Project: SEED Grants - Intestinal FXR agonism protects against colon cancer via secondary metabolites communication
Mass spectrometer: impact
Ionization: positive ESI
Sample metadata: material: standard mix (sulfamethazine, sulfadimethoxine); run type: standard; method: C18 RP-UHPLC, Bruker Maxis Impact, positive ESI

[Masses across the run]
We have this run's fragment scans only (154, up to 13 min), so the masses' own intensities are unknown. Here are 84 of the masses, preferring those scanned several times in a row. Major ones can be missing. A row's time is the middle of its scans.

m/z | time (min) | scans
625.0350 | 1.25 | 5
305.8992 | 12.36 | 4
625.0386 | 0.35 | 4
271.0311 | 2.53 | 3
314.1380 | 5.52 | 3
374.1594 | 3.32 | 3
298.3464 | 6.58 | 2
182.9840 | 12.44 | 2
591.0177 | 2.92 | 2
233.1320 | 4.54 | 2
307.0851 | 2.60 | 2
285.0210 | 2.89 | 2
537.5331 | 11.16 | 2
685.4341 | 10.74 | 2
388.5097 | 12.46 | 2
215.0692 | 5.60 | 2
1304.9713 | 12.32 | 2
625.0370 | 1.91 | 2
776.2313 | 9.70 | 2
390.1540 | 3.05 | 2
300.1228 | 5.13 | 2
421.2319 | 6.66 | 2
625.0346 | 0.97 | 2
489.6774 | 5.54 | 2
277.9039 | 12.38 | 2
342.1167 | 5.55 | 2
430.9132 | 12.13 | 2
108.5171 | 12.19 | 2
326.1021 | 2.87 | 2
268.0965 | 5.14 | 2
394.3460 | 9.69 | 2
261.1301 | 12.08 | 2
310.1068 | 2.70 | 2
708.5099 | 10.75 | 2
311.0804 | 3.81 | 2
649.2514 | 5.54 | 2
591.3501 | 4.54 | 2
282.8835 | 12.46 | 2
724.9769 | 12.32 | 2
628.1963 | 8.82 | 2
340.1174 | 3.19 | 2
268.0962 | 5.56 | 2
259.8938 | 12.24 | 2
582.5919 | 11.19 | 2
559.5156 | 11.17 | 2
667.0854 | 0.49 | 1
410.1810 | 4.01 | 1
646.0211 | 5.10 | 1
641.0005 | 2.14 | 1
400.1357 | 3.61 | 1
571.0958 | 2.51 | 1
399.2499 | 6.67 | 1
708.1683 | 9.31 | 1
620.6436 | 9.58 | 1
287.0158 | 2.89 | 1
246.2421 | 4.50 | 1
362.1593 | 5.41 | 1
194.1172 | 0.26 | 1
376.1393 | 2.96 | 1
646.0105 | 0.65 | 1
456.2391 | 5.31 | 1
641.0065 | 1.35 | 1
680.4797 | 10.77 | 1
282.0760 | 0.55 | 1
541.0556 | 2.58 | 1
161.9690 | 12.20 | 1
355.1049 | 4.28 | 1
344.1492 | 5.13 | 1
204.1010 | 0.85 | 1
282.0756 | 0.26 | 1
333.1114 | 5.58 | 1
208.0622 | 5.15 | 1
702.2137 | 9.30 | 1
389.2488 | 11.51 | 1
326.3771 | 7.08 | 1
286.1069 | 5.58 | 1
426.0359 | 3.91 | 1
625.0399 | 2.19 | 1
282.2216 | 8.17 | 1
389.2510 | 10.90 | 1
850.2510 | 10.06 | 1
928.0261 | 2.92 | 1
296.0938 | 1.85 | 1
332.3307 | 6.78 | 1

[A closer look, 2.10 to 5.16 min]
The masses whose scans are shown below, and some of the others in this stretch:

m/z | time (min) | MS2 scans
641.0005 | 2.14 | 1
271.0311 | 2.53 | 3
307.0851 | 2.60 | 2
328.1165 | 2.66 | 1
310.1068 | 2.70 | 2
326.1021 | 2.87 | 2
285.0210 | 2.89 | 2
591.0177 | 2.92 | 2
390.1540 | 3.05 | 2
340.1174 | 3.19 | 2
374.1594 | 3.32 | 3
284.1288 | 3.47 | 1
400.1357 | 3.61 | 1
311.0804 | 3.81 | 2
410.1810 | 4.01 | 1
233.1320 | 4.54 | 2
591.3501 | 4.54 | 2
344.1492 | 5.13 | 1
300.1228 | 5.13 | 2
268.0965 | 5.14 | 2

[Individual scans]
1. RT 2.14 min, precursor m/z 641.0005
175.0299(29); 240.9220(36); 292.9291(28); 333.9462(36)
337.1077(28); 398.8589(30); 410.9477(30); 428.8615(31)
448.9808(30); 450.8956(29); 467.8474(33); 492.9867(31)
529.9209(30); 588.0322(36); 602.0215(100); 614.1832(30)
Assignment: Reads as inorganic or metal-containing ion. (p = 0.65)

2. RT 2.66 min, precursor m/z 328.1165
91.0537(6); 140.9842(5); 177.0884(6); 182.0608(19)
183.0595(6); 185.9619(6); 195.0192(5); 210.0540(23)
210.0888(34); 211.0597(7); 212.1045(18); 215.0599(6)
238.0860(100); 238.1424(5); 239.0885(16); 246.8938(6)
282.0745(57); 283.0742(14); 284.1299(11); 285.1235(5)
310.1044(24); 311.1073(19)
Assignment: Ion C18H18NO5+, likely [M+H]+ of C18H17NO5; structure open. This scan alone may not settle the call. (p = 0.79).
Peaks: 91.0537 = C7H7+; 210.0540 = C13H8NO2+; 210.0888 = C11H14O4+•; 238.0860 = C15H12NO2+; 282.0745 = C16H12NO4+

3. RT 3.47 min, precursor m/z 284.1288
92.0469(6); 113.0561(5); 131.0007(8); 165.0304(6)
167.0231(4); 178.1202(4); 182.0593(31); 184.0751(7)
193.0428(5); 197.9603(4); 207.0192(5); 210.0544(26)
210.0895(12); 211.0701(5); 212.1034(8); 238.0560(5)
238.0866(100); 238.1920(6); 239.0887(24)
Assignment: Neutral losses: C2H6O to 238.0866. Tentative formulas, best first: C17H18NO3+, score 0.72. The first would be C17H17NO3 as [M+H]+. Assuming C17H18NO3+: peaks explained: 238.0866 C15H12NO2+, 210.0544 C13H8NO2+, 184.0751 C12H10NO+, 182.0593 C12H8NO+.

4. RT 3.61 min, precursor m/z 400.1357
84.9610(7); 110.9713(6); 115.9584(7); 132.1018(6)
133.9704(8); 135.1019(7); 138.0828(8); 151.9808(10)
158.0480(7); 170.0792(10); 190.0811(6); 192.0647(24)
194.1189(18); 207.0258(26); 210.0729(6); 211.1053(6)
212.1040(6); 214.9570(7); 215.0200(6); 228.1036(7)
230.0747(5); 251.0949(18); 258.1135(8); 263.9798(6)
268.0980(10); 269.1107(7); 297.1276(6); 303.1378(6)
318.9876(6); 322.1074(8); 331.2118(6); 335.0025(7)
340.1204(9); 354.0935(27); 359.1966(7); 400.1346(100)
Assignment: Best ion formula, uncertain: C19H23NNaO7+. Another ion of the same compound would help confirm this.

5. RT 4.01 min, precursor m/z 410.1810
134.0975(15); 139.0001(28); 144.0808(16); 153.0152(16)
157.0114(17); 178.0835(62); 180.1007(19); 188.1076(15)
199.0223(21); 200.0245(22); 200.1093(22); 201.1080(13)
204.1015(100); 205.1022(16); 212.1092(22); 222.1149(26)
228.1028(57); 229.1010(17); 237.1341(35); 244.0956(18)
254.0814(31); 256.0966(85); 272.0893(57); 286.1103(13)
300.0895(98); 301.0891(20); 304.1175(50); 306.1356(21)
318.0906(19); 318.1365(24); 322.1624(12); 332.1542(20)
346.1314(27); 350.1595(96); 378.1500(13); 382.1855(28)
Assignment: Ion C20H28NO8+, likely [M+H]+ of C20H27NO8; structure open. (p = 0.81).
Peaks: 144.0808 = C10H10N+; 180.1007 = C10H14NO2+; 188.1076 = C12H14NO+; 204.1015 = C12H14NO2+; 228.1028 = C14H14NO2+; 229.1010 = C18H13+; 237.1341 = C10H21O6+; 244.0956 = C14H14NO3+; 272.0893 = C12H16O7+•; 304.1175 = C16H18NO5+; 350.1595 = C18H24NO6+; 382.1855 = C19H28NO7+

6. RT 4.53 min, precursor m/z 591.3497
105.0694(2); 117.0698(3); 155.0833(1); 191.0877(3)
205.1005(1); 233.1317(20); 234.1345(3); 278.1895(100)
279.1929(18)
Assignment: Unknown.

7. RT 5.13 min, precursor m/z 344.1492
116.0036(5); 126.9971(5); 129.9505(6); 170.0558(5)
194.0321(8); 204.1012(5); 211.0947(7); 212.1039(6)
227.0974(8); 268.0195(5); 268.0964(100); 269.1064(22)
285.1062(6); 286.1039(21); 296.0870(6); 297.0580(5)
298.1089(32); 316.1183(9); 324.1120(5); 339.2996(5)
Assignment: Best ion formula, uncertain: C19H22NO5+. (p = 0.65).
Peaks: 204.1012 = C12H14NO2+; 268.0964 = C16H14NO3+; 316.1183 = C17H18NO5+

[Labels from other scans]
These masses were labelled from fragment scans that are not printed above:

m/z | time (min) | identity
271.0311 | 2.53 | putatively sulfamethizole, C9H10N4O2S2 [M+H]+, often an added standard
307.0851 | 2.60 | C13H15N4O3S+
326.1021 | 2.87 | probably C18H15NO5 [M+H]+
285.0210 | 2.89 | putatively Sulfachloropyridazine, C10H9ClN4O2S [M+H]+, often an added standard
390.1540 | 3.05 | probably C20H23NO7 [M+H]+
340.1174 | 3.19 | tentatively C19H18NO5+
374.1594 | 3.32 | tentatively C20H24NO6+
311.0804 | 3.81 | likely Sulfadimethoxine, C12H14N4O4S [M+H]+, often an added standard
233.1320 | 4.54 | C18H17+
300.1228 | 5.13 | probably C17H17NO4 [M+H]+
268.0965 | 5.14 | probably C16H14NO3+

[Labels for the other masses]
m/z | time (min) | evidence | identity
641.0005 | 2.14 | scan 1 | probably an inorganic or metal-containing ion
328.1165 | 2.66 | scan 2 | probably C18H17NO5 [M+H]+
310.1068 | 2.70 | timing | probably [M+H-H2O]+ of the molecule that gives 328.1165 (C18H17NO5)
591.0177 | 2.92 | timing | probably [2M+Na]+ of the molecule that gives 285.0210 (putatively Sulfachloropyridazine), often an added standard
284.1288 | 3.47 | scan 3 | unknown
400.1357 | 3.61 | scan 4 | tentatively C19H23NNaO7+
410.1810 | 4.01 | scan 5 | probably C20H27NO8 [M+H]+
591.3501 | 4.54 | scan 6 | unknown
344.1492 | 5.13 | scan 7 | tentatively C19H22NO5+

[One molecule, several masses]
- At 2.66 min, 2 masses probably come from one molecule, C18H17NO5: 328.1165 [M+H]+ and 310.1068 [M+H-H2O]+.
- At 2.89 min, 2 masses probably come from one molecule, putatively Sulfachloropyridazine (C10H9ClN4O2S), often an added standard: 285.0210 [M+H]+ and 591.0177 [2M+Na]+.